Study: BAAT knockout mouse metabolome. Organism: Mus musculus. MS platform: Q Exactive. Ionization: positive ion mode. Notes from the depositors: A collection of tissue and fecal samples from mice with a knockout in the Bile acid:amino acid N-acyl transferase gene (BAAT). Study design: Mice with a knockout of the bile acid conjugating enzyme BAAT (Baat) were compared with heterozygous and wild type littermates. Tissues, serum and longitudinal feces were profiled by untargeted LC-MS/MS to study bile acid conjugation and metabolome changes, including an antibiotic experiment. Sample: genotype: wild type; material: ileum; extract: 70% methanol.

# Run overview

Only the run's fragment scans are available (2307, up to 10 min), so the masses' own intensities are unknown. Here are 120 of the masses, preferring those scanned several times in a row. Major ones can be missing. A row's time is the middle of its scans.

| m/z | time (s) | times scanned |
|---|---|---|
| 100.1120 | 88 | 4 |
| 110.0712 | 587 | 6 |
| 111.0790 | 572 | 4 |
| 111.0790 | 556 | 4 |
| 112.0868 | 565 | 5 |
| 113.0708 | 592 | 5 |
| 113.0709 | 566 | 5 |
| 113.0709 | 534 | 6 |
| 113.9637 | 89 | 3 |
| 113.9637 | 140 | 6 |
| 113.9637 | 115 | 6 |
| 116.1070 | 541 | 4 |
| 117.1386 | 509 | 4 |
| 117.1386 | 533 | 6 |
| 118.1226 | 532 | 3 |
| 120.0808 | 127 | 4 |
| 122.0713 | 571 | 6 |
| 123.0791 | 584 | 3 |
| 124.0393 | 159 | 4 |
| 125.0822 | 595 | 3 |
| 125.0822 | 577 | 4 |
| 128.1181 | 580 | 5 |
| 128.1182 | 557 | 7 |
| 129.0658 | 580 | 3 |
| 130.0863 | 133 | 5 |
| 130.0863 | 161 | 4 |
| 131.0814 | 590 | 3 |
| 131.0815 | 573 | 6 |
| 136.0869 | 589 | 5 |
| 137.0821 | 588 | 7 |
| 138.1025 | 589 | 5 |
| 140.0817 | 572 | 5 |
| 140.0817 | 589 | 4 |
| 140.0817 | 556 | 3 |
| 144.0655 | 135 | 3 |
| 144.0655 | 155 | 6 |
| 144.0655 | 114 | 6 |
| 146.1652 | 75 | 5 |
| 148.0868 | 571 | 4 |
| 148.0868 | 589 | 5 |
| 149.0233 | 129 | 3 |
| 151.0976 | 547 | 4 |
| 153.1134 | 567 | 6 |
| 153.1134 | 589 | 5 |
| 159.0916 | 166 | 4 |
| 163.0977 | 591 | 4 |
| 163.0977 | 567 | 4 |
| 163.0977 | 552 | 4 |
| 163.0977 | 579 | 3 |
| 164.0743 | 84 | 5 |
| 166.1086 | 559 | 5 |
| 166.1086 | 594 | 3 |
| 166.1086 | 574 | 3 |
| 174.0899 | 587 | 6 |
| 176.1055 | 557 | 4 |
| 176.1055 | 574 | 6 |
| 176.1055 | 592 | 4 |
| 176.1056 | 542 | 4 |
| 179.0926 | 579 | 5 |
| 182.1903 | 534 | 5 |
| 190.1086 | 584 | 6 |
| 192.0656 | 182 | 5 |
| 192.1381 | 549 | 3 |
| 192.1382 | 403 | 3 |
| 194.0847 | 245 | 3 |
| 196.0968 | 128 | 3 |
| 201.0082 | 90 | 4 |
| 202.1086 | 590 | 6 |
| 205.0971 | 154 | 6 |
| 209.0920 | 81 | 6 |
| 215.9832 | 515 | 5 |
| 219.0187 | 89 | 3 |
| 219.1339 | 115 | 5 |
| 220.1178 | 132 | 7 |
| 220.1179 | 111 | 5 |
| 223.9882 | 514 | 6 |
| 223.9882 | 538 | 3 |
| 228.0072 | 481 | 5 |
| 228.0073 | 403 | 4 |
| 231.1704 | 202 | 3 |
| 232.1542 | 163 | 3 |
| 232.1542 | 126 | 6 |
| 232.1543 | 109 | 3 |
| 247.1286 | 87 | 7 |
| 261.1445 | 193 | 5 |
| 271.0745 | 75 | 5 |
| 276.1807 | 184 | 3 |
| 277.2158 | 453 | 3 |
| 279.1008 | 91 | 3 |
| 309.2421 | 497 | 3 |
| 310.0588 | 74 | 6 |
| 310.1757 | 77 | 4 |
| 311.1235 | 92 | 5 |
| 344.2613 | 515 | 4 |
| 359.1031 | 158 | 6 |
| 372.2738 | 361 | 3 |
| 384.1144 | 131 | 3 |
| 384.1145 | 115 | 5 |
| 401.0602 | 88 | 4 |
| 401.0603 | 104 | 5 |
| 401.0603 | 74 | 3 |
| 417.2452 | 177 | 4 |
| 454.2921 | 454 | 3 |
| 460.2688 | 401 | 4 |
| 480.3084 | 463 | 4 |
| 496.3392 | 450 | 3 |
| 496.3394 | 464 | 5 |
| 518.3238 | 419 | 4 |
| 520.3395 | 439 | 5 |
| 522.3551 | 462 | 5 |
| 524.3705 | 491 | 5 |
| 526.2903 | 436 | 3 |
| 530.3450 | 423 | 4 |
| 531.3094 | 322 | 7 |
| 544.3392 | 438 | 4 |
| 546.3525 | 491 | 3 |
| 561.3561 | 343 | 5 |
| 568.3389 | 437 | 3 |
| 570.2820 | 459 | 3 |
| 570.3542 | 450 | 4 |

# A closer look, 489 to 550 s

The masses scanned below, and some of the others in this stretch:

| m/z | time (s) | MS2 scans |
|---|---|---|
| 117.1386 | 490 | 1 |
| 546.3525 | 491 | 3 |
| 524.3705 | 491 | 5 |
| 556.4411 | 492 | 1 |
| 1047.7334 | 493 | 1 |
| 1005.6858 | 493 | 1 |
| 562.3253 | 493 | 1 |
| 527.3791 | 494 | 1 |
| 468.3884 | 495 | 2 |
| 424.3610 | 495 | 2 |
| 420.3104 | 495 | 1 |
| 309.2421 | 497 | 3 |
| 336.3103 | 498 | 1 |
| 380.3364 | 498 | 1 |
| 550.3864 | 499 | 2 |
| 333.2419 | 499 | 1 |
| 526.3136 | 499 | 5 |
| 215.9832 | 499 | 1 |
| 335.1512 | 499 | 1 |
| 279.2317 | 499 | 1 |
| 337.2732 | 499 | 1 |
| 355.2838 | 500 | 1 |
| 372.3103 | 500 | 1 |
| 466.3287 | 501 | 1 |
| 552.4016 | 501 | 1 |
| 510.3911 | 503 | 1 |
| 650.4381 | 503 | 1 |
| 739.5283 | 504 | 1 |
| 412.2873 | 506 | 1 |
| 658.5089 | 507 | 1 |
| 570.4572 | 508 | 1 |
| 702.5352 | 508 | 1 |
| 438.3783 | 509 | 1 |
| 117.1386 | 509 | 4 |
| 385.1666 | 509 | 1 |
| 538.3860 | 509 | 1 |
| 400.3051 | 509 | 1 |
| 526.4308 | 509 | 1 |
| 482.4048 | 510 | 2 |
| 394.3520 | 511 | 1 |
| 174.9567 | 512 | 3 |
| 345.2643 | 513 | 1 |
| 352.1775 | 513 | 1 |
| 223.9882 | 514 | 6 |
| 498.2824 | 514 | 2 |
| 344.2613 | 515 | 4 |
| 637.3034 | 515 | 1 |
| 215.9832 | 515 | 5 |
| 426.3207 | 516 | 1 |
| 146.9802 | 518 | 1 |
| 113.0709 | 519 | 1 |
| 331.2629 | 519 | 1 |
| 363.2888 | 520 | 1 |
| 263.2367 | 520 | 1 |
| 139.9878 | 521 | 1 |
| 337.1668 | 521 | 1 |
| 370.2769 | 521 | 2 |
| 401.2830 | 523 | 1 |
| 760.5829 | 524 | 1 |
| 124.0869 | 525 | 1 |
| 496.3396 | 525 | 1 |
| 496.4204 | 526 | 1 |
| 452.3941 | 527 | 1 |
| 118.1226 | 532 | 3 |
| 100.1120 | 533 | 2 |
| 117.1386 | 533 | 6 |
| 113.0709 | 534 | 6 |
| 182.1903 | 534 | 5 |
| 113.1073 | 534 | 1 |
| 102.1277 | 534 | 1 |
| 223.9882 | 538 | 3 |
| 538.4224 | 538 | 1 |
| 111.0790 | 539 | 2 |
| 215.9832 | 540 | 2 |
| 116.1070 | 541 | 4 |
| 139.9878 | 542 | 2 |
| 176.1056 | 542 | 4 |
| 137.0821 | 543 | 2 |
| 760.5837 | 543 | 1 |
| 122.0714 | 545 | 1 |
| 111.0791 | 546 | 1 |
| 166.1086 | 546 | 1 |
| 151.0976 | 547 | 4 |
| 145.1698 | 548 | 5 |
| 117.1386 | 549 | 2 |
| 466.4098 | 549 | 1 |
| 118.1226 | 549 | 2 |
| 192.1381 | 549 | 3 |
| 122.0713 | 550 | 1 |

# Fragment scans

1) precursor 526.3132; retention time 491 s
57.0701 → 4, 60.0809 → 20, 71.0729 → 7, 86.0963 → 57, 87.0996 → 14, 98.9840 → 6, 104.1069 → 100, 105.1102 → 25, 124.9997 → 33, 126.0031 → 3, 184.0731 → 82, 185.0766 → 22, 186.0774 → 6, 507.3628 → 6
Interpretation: Tentatively the lipid PC 16:0;O (C24H48NO9P, [M+H]+).
Peak assignments:
184.0731 = C5H15NO4P+
124.9997 = C2H6O4P+
104.1069 = C5H14NO+
98.9840 = H4O4P+
86.0963 = C5H12N+
60.0809 = C3H10N+
57.0701 = C4H9+

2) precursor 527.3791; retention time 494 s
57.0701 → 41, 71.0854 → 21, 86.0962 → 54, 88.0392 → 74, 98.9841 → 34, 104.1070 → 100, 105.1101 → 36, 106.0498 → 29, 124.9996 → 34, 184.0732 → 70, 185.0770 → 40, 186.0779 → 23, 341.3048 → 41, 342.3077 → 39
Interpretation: Low-mass fragments fit 106.0498 C3H8NO3+, 104.1070 C5H14NO+, 88.0392 C3H6NO2+, 86.0962 C5H12N+, 71.0854 C5H11+, 57.0701 C4H9+. Often a marker: 104.1070 (choline); isomers are possible. No formula scored well. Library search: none.

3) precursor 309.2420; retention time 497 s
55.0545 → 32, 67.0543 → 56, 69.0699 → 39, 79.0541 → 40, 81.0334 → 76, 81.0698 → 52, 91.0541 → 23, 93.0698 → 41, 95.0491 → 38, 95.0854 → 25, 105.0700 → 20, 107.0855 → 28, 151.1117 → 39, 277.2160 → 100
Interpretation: Tentatively the lipid FA 18:3;O methyl ester (C19H32O3, [M+H]+).
Peak assignments:
277.2160 = C18H29O2+ (loss of CH4O)
151.1117 = C10H15O+
107.0855 = C8H11+
105.0700 = C8H9+
95.0854 = C7H11+
95.0491 = C6H7O+
93.0698 = C7H9+
91.0541 = C7H7+
81.0698 = C6H9+
81.0334 = C5H5O+
79.0541 = C6H7+
69.0699 = C5H9+
67.0543 = C5H7+
55.0545 = C4H7+

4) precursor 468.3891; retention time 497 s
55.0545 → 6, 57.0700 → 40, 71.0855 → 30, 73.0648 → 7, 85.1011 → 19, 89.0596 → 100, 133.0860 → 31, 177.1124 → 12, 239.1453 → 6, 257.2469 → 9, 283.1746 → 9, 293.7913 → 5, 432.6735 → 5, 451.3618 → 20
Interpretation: [M+NH4]+ of C24H50O7; a weak lead is Hexaethylene glycol monododecyl ether, CCCCCCCCCCCCOCCOCCOCCOCCOCCOCCO or something close to it.
Peak assignments:
451.3618 = C24H51O7+ (loss of NH3)
283.1746 = C12H27O7+
257.2469 = C16H33O2+
85.1011 = C6H13+
73.0648 = C4H9O+
71.0855 = C5H11+
57.0700 = C4H9+
55.0545 = C4H7+

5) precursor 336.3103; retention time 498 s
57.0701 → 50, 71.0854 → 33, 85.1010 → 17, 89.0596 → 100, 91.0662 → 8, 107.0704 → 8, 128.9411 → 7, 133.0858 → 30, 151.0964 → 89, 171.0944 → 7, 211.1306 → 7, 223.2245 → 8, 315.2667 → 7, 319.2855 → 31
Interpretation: [M+NH4]+ of C18H38O4; probably Triethylene Glycol Monododecyl Ether, CCCCCCCCCCCCOCCOCCOCCO or a near isomer. Likely class: Organooxygen compounds.
Peak assignments:
151.0964 = C6H15O4+
107.0704 = C4H11O3+
85.1010 = C6H13+
71.0854 = C5H11+
57.0701 = C4H9+

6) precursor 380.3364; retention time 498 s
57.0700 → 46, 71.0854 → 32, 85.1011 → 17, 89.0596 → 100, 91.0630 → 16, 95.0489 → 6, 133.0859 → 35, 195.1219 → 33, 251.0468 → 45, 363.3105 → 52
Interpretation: [M+NH4]+ of C20H42O5; a weak lead is 3,6,9,12-Tetraoxatetracosan-1-ol, CCCCCCCCCCCCOCCOCCOCCOCCO or something close to it. Likely class: Organooxygen compounds.
Peak assignments:
363.3105 = C20H43O5+ (loss of NH3)
195.1219 = C8H19O5+
95.0489 = C6H7O+
85.1011 = C6H13+
71.0854 = C5H11+
57.0700 = C4H9+

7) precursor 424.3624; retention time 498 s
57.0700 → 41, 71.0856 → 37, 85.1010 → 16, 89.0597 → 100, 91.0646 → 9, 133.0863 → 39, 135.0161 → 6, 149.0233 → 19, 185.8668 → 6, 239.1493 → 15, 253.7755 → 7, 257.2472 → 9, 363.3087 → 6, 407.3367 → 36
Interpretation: [M+NH4]+ of C22H46O6; probably Laureth-5, CCCCCCCCCCCCOCCOCCOCCOCCOCCO or a near isomer.
Peak assignments:
407.3367 = C22H47O6+ (loss of NH3)
239.1493 = C10H23O6+
85.1010 = C6H13+
71.0856 = C5H11+
57.0700 = C4H9+

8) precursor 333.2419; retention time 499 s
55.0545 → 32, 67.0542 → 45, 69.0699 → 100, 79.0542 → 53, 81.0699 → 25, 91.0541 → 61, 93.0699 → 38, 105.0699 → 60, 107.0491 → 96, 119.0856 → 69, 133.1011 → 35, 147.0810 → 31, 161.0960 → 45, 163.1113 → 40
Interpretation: Tentatively the lipid FA 20:5;O methyl ester (C21H32O3, [M+H]+).
Peak assignments:
163.1113 = C11H15O+
161.0960 = C11H13O+
147.0810 = C10H11O+
133.1011 = C10H13+
119.0856 = C9H11+
107.0491 = C7H7O+
105.0699 = C8H9+
93.0699 = C7H9+
91.0541 = C7H7+
81.0699 = C6H9+
79.0542 = C6H7+
69.0699 = C5H9+
67.0542 = C5H7+
55.0545 = C4H7+

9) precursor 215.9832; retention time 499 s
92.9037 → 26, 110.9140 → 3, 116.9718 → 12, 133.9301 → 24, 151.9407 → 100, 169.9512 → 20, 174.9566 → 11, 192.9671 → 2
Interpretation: Likely inorganic or metal-containing ion.

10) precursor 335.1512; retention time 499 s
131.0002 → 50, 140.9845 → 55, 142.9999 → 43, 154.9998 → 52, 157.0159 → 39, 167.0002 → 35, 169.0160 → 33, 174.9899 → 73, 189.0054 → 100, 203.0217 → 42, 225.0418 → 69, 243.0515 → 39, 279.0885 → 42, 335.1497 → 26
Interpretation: Reads as nickel adduct ion (NiC18H29O2+).

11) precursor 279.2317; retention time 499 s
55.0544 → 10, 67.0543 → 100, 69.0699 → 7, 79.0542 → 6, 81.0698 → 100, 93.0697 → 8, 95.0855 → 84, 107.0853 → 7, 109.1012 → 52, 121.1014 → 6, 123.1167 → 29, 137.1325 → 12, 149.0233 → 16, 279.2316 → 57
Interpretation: Composition C18H31O2+; not identified further.
Peak assignments:
279.2316 = precursor
137.1325 = C10H17+
123.1167 = C9H15+
121.1014 = C9H13+
109.1012 = C8H13+
107.0853 = C8H11+
95.0855 = C7H11+
93.0697 = C7H9+
81.0698 = C6H9+
79.0542 = C6H7+
69.0699 = C5H9+
67.0543 = C5H7+
55.0544 = C4H7+

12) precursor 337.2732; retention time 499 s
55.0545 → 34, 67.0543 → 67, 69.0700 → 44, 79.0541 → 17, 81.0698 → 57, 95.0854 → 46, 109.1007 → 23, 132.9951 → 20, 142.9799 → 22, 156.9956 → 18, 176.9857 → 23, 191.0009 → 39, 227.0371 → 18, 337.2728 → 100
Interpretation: Probably MG 18:2, C21H38O4, as [M+H-H2O]+.
Peak assignments:
337.2728 = precursor
109.1007 = C8H13+
95.0854 = C7H11+
81.0698 = C6H9+
79.0541 = C6H7+
69.0700 = C5H9+
67.0543 = C5H7+
55.0545 = C4H7+

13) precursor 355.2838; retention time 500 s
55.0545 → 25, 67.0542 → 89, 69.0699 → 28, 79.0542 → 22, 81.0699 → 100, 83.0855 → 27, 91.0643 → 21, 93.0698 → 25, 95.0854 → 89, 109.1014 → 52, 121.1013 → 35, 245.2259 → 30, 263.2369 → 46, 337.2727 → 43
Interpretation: Appears at about the same time as scan 12, and the two masses fit one molecule, C21H38O4, as [M+H-H2O]+ there and [M+H]+ here. The ion is then C21H39O4+.
Peak assignments:
337.2727 = C21H37O3+ (loss of H2O)
263.2369 = C18H31O+ (loss of C3H8O3)
245.2259 = C18H29+
121.1013 = C9H13+
109.1014 = C8H13+
95.0854 = C7H11+
93.0698 = C7H9+
83.0855 = C6H11+
81.0699 = C6H9+
79.0542 = C6H7+
69.0699 = C5H9+
67.0542 = C5H7+
55.0545 = C4H7+

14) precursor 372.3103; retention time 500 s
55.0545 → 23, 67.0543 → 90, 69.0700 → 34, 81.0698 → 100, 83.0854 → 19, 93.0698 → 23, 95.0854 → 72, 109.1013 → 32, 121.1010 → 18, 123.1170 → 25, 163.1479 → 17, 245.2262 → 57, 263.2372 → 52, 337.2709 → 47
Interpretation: Appears at about the same time as scan 12, and together they fit one molecule, C21H38O4, as [M+H-H2O]+ there and [M+NH4]+ here. Tentative: MG 18:2 (C21H38O4, [M+NH4]+). The chain is known only by its carbons and double bonds.
Peak assignments:
263.2372 = C18H31O+
245.2262 = C18H29+
163.1479 = C12H19+
123.1170 = C9H15+
121.1010 = C9H13+
109.1013 = C8H13+
95.0854 = C7H11+
93.0698 = C7H9+
83.0854 = C6H11+
81.0698 = C6H9+

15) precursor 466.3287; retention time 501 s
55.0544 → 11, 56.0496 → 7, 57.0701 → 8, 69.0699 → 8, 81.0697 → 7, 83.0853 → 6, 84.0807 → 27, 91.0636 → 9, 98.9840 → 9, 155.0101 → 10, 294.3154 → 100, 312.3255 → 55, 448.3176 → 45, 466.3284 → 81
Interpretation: Likely formula C23H48NO6P ([M+H]+, ion C23H49NO6P+).
Peak assignments:
466.3284 = precursor
448.3176 = C23H47NO5P+ (loss of H2O)
312.3255 = C20H42NO+
294.3154 = C20H40N+
155.0101 = C3H8O5P+
98.9840 = H4O4P+
84.0807 = C5H10N+
83.0853 = C6H11+
81.0697 = C6H9+
69.0699 = C5H9+
57.0701 = C4H9+
56.0496 = C3H6N+
55.0544 = C4H7+

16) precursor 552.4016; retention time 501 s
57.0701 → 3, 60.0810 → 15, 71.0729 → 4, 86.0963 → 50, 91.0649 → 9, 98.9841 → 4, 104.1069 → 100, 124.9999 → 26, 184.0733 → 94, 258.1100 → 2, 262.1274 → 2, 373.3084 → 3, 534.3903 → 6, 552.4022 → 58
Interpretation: Lipid: LPC 20:0 (C28H58NO7P, [M+H]+).
Peak assignments:
552.4022 = precursor
534.3903 = C28H57NO6P+ (loss of H2O)
184.0733 = C5H15NO4P+
124.9999 = C2H6O4P+
104.1069 = C5H14NO+
86.0963 = C5H12N+
60.0810 = C3H10N+

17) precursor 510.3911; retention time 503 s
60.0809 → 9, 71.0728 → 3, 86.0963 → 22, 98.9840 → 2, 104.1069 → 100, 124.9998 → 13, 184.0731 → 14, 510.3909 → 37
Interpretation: Likely formula C26H56NO6P ([M+H]+, ion C26H57NO6P+). Likely class: Glycerophospholipids.
Peak assignments:
510.3909 = precursor
184.0731 = C5H15NO4P+
124.9998 = C2H6O4P+
104.1069 = C5H14NO+
86.0963 = C5H12N+
60.0809 = C3H10N+

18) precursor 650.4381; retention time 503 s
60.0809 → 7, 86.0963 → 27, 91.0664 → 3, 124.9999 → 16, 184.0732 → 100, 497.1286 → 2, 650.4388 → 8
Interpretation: Probably PC 25:1;O, C33H65NO9P, as [M]+.
Peak assignments:
650.4388 = precursor
184.0732 = C5H15NO4P+
124.9999 = C2H6O4P+
86.0963 = C5H12N+
60.0809 = C3H10N+

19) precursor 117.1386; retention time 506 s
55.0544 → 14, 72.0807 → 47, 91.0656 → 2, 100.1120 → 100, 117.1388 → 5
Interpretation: Likely formula C6H16N2 ([M+H]+, ion C6H17N2+). Likely class: Organonitrogen compounds.
Peak assignments:
117.1388 = precursor
100.1120 = C6H14N+ (loss of NH3)
72.0807 = C4H10N+ (loss of C2H7N)
55.0544 = C4H7+

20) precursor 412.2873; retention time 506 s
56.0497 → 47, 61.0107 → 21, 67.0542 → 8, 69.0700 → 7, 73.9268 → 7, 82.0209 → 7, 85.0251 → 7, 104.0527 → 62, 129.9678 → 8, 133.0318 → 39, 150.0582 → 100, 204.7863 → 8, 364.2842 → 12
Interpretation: C23H41NO3S, [M+H]+: FA 18:2 amide of methionine or an isomer (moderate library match).
Peak assignments:
364.2842 = C22H38NO3+ (loss of CH4S)
150.0582 = C5H12NO2S+
133.0318 = C5H9O2S+
104.0527 = C4H10NS+
69.0700 = C5H9+
67.0542 = C5H7+
61.0107 = C2H5S+
56.0497 = C3H6N+

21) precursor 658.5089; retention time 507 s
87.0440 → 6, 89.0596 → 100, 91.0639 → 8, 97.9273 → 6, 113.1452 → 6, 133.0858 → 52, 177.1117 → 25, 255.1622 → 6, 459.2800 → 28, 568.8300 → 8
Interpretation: Likely formula C33H68O11 ([M+NH4]+, ion C33H72NO11+).
Peak assignments:
459.2800 = C20H43O11+
177.1117 = C8H17O4+
133.0858 = C6H13O3+
89.0596 = C4H9O2+
87.0440 = C4H7O2+
Candidates for C33H68O11 [M+NH4]+, with the chance of each:
C13-Alcohol-10-ethoxylate, CCCCCCCCCCCCCOCCOCCOCCOCCOCCOCCOCCOCCOCCOCCO (23%)
CCCCCCCCCCCC(C)OCCOCCOCCOCCOCCOCCOCCOCCOCCOCCO (20%)
CC(C)CCCCCCCCCCOCCOCCOCCOCCOCCOCCOCCOCCOCCOCCO (5%)
other (52%)

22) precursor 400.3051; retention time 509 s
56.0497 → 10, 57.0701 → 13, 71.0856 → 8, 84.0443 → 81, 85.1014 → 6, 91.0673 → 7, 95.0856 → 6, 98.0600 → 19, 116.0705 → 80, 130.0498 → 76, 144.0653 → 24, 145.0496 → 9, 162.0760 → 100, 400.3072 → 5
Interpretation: Level 3: related to the [M+H]+ ion of aminoadipic-acid-C12:0, CCCCCCCCCCCC(=O)NC(CCCC(=O)O)C(=O)O, with +C4H8 (+56.0626 Da). Formula C22H41NO5, [M+H]+. Reads as C4H8 more (longer chain).
Peak assignments:
400.3072 = precursor
162.0760 = C6H12NO4+
145.0496 = C6H9O4+
144.0653 = C6H10NO3+
130.0498 = C5H8NO3+
116.0705 = C5H10NO2+
98.0600 = C5H8NO+
95.0856 = C7H11+
85.1014 = C6H13+
84.0443 = C4H6NO+

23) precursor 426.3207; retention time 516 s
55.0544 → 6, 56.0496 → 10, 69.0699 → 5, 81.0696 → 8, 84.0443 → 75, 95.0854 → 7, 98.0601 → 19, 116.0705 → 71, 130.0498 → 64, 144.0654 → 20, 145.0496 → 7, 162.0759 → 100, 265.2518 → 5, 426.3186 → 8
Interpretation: Level 3: related to the [M+H]+ ion of aminoadipic-acid-C14:0, CCCCCCCCCCCCCC(=O)NC(CCCC(=O)O)C(=O)O, with +C4H6 (+54.0470 Da). Ion C24H44NO5+, neutral C24H43NO5.
Peak assignments:
426.3186 = precursor
265.2518 = C18H33O+
162.0759 = C6H12NO4+
145.0496 = C6H9O4+
144.0654 = C6H10NO3+
130.0498 = C5H8NO3+
116.0705 = C5H10NO2+
98.0601 = C5H8NO+
95.0854 = C7H11+
84.0443 = C4H6NO+
81.0696 = C6H9+

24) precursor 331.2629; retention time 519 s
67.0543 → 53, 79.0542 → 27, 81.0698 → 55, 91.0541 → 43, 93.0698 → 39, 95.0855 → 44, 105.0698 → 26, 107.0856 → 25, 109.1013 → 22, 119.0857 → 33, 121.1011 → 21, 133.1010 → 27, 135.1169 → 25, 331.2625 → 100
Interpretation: Tentatively the lipid FA 22:4;O (C22H36O3, [M+H-H2O]+).
Peak assignments:
331.2625 = precursor
135.1169 = C10H15+
133.1010 = C10H13+
121.1011 = C9H13+
119.0857 = C9H11+
109.1013 = C8H13+
107.0856 = C8H11+
105.0698 = C8H9+
95.0855 = C7H11+
93.0698 = C7H9+
91.0541 = C7H7+
81.0698 = C6H9+
79.0542 = C6H7+
67.0543 = C5H7+

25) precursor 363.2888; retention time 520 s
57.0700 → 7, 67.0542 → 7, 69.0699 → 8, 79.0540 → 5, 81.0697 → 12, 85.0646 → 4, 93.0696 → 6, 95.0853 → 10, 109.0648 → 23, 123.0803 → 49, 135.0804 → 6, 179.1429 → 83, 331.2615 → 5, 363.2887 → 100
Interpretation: [M+H]+ of C23H38O3; a weak lead is methyl 11-(3,4-dimethyl-5-pentylfuran-2-yl)undec-10-enoate, CCCCCc1oc(C=CCCCCCCCCC(=O)OC)c(C)c1C or something close to it. Likely class: Fatty Acyls.
Peak assignments:
363.2887 = precursor
179.1429 = C12H19O+
135.0804 = C9H11O+
123.0803 = C8H11O+
109.0648 = C7H9O+
95.0853 = C7H11+
93.0696 = C7H9+
85.0646 = C5H9O+
81.0697 = C6H9+
79.0540 = C6H7+
69.0699 = C5H9+
67.0542 = C5H7+
57.0700 = C4H9+

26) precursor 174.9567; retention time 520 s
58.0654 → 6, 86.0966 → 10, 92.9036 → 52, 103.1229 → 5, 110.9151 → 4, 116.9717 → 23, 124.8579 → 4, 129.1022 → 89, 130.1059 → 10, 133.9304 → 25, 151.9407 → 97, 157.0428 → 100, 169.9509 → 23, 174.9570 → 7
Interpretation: Likely inorganic or metal-containing ion. This scan alone may not settle the call.

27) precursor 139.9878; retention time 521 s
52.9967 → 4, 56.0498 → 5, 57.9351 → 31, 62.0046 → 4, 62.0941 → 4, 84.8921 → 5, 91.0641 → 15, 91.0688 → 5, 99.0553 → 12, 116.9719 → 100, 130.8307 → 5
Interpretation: Likely inorganic or metal-containing ion. This scan alone may not settle the call.

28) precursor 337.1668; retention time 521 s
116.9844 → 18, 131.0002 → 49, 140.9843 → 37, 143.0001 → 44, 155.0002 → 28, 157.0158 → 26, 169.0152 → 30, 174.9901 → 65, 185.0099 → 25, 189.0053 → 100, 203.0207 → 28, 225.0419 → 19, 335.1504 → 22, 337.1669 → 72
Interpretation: Reads as nickel adduct ion (NiC18H31O2+).

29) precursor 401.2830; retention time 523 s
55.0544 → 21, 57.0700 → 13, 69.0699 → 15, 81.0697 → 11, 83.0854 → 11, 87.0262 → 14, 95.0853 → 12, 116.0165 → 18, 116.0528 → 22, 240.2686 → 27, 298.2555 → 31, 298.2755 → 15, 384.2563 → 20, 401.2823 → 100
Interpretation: Best ion formula, uncertain: C21H41N2O3S+. This scan alone may not settle the call.
Peak assignments:
401.2823 = precursor
384.2563 = C21H38NO3S+ (loss of NH3)
298.2555 = C18H36NS+
240.2686 = C16H34N+
116.0528 = C5H10NS+
116.0165 = C4H6NOS+
95.0853 = C7H11+
87.0262 = C4H7S+
83.0854 = C6H11+
81.0697 = C6H9+
69.0699 = C5H9+
57.0700 = C4H9+
55.0544 = C4H7+

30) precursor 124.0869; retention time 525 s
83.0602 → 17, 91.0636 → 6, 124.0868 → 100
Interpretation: Composition C6H10N3+; not identified further. This scan alone may not settle the call.
Peak assignments:
124.0868 = precursor
83.0602 = C4H7N2+ (loss of C2H3N)

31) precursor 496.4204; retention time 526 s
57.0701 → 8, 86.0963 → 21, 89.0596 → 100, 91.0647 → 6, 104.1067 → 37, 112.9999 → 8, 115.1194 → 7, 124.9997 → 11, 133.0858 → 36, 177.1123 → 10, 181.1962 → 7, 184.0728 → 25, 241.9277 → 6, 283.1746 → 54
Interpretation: Best ion formula, uncertain: C26H58NO7+. This scan alone may not settle the call.
Peak assignments:
283.1746 = C12H27O7+
57.0701 = C4H9+

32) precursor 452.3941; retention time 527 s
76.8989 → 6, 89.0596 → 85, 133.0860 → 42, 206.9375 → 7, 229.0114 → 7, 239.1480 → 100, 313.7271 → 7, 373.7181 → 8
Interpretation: [M+NH4]+ of C24H50O6; probably CCCCCCCCCCCCCCOCCOCCOCCOCCOCCO or a near isomer. Likely class: Organooxygen compounds.
Peak assignments:
239.1480 = C10H23O6+

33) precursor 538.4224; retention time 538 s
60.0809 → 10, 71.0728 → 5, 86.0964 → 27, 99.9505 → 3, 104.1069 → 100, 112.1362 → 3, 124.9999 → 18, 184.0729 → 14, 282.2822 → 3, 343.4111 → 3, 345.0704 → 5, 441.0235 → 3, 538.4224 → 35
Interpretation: Likely formula C28H60NO6P ([M+H]+, ion C28H61NO6P+). Likely class: Glycerophospholipids.
Peak assignments:
538.4224 = precursor
184.0729 = C5H15NO4P+
124.9999 = C2H6O4P+
104.1069 = C5H14NO+
86.0964 = C5H12N+
60.0809 = C3H10N+

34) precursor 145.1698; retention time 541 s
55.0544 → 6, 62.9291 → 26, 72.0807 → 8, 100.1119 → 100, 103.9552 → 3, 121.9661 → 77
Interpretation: Likely formula C8H20N2 ([M+H]+, ion C8H21N2+). Some main peaks are unassigned, so the spectrum may be mixed.

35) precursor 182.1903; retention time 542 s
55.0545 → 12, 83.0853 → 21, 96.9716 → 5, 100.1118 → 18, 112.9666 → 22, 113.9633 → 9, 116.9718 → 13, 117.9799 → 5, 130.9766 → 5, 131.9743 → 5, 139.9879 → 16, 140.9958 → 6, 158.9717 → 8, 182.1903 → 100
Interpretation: Composition C12H24N+; not identified further.

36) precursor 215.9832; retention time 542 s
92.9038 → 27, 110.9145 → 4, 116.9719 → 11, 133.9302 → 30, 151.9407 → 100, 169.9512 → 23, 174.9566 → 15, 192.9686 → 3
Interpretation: Likely inorganic or metal-containing ion.

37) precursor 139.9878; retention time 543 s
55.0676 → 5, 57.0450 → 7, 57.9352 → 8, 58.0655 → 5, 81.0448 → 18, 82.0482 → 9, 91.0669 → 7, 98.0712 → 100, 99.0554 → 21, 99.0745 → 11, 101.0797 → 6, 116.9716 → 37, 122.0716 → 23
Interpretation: Likely inorganic or metal-containing ion. This scan alone may not settle the call.

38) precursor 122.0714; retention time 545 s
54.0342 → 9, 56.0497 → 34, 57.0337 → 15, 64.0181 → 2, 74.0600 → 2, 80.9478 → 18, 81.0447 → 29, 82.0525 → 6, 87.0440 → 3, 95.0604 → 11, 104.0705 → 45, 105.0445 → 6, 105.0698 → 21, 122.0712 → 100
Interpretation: Mass differences fit NH3 to 105.0445, HCN to 95.0604. Low-mass fragments fit 105.0698 C8H9+, 105.0445 C6H5N2+, 95.0604 C5H7N2+, 81.0447 C4H5N2+, 64.0181 C4H2N+, 57.0337 C3H5O+, 54.0342 C3H4N+. No formula scored well. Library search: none.

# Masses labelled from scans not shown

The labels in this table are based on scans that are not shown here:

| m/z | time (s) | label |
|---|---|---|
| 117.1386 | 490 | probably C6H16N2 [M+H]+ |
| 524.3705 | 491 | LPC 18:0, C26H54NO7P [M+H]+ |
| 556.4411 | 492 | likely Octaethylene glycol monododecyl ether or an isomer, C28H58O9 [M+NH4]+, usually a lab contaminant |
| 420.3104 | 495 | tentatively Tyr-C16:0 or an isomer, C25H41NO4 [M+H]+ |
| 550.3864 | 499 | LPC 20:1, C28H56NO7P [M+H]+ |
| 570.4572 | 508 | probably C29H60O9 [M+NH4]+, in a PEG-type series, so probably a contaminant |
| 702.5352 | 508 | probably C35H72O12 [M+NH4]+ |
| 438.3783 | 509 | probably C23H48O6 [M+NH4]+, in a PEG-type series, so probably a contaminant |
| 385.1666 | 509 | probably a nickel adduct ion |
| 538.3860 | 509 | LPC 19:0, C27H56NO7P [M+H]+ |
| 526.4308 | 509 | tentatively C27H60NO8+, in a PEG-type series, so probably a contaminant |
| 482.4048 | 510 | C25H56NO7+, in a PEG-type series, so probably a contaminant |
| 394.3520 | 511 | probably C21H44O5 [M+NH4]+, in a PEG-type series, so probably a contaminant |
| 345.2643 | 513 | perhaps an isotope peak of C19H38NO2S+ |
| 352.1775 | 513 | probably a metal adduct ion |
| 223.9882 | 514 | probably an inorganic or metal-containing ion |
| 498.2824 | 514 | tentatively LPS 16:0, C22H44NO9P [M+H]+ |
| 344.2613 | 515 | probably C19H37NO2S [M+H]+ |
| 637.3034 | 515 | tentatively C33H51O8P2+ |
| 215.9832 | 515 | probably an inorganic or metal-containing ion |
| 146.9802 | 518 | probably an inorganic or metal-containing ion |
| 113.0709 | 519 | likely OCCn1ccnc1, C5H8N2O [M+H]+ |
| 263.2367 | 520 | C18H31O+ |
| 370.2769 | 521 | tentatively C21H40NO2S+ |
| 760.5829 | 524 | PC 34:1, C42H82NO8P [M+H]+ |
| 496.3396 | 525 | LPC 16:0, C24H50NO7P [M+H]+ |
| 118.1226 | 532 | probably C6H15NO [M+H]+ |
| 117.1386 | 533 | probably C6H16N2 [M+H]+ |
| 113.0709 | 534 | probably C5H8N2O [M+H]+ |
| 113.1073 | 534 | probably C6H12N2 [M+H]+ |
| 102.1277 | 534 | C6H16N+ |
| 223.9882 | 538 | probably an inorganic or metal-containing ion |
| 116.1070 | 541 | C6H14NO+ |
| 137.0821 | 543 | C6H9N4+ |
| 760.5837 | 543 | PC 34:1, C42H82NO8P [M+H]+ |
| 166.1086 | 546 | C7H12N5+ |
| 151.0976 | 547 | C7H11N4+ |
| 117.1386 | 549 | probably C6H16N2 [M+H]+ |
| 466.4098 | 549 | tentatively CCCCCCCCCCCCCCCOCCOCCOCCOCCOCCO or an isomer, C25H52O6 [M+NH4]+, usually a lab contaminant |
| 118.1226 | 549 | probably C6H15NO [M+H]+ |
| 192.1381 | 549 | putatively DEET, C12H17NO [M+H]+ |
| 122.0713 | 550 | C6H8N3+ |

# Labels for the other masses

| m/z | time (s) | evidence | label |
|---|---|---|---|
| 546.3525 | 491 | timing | probably [M+Na]+ of the molecule that gives 524.3705 (LPC 18:0) |
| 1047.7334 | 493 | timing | probably [2M+H]+ of the molecule that gives 524.3705 (LPC 18:0) |
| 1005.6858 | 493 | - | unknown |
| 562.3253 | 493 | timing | probably [M+K]+ of the molecule that gives 524.3705 (LPC 18:0) |
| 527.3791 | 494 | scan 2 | unknown |
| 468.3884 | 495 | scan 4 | tentatively Hexaethylene glycol monododecyl ether or an isomer, C24H50O7 [M+NH4]+, usually a lab contaminant |
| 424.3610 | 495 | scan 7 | likely Laureth-5 or an isomer, C22H46O6 [M+NH4]+, usually a lab contaminant |
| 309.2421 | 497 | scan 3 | tentatively FA 18:3;O methyl ester, C19H32O3 [M+H]+ |
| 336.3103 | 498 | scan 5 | likely Triethylene Glycol Monododecyl Ether or an isomer, C18H38O4 [M+NH4]+, usually a lab contaminant |
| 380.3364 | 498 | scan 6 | tentatively 3,6,9,12-Tetraoxatetracosan-1-ol or an isomer, C20H42O5 [M+NH4]+, usually a lab contaminant |
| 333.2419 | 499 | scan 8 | tentatively FA 20:5;O methyl ester, C21H32O3 [M+H]+ |
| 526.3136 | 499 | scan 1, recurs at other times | tentatively PC 16:0;O, C24H48NO9P [M+H]+ (perhaps background, or a peak's tail) |
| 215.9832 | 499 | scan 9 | probably an inorganic or metal-containing ion |
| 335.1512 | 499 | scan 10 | probably a nickel adduct ion |
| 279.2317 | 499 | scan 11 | C18H31O2+ |
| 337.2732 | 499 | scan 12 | likely MG 18:2, C21H38O4 [M+H-H2O]+ |
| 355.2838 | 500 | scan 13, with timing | probably [M+H]+ of the molecule that gives 337.2732 (likely MG 18:2) |
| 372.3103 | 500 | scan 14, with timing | probably [M+NH4]+ of the molecule that gives 337.2732 (likely MG 18:2) |
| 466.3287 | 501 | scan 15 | probably C23H48NO6P [M+H]+ |
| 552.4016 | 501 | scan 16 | LPC 20:0, C28H58NO7P [M+H]+ |
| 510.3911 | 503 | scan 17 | probably C26H56NO6P [M+H]+ |
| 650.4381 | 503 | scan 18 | likely PC 25:1;O, C33H65NO9P [M]+ |
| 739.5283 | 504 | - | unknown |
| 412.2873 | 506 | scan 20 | tentatively FA 18:2 amide of methionine or an isomer, C23H41NO3S [M+H]+ |
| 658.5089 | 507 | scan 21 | probably C33H68O11 [M+NH4]+ |
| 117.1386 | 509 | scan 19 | probably C6H16N2 [M+H]+ |
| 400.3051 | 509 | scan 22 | probably C22H41NO5 [M+H]+ |
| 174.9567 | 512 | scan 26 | probably an inorganic or metal-containing ion |
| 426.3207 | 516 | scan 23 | probably C24H43NO5 [M+H]+ |
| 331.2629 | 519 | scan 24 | tentatively FA 22:4;O, C22H36O3 [M+H-H2O]+ |
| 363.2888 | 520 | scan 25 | tentatively methyl 11-(3,4-dimethyl-5-pentylfuran-2-yl)undec-10-enoate or an isomer, C23H38O3 [M+H]+ |
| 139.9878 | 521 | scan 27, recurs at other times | probably an inorganic or metal-containing ion (perhaps background, or a peak's tail) |
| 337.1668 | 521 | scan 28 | probably a nickel adduct ion |
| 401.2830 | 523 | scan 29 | tentatively C21H41N2O3S+ |
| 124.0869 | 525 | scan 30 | probably C6H10N3+ |
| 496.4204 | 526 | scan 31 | tentatively C26H58NO7+ |
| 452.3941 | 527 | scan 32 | likely CCCCCCCCCCCCCCOCCOCCOCCOCCOCCO or an isomer, C24H50O6 [M+NH4]+, usually a lab contaminant |
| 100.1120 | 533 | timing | probably [M+H-NH3]+ of the molecule that gives 117.1386 (C6H16N2) |
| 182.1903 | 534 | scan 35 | probably C12H24N+ |
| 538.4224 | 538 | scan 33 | probably C28H60NO6P [M+H]+ |
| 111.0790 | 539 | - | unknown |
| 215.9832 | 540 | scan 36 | probably an inorganic or metal-containing ion |
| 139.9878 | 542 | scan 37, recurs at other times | probably an inorganic or metal-containing ion (perhaps background, or a peak's tail) |
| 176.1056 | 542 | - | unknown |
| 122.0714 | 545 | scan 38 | unknown |
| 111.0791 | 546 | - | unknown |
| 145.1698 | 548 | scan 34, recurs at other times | probably C8H20N2 [M+H]+ (the spectrum may be mixed) (perhaps background, or a peak's tail) |

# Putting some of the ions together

- At 491 s, 4 masses probably come from one molecule, LPC 18:0 (C26H54NO7P): 524.3705 [M+H]+, 546.3525 [M+Na]+, 562.3253 [M+K]+ and 1047.7334 [2M+H]+.
- At 499 s, 3 masses probably come from one molecule, likely MG 18:2 (C21H38O4): 337.2732 [M+H-H2O]+, 355.2838 [M+H]+ and 372.3103 [M+NH4]+.
- At 533 s, 2 masses probably come from one molecule, C6H16N2: 117.1386 [M+H]+ and 100.1120 [M+H-NH3]+.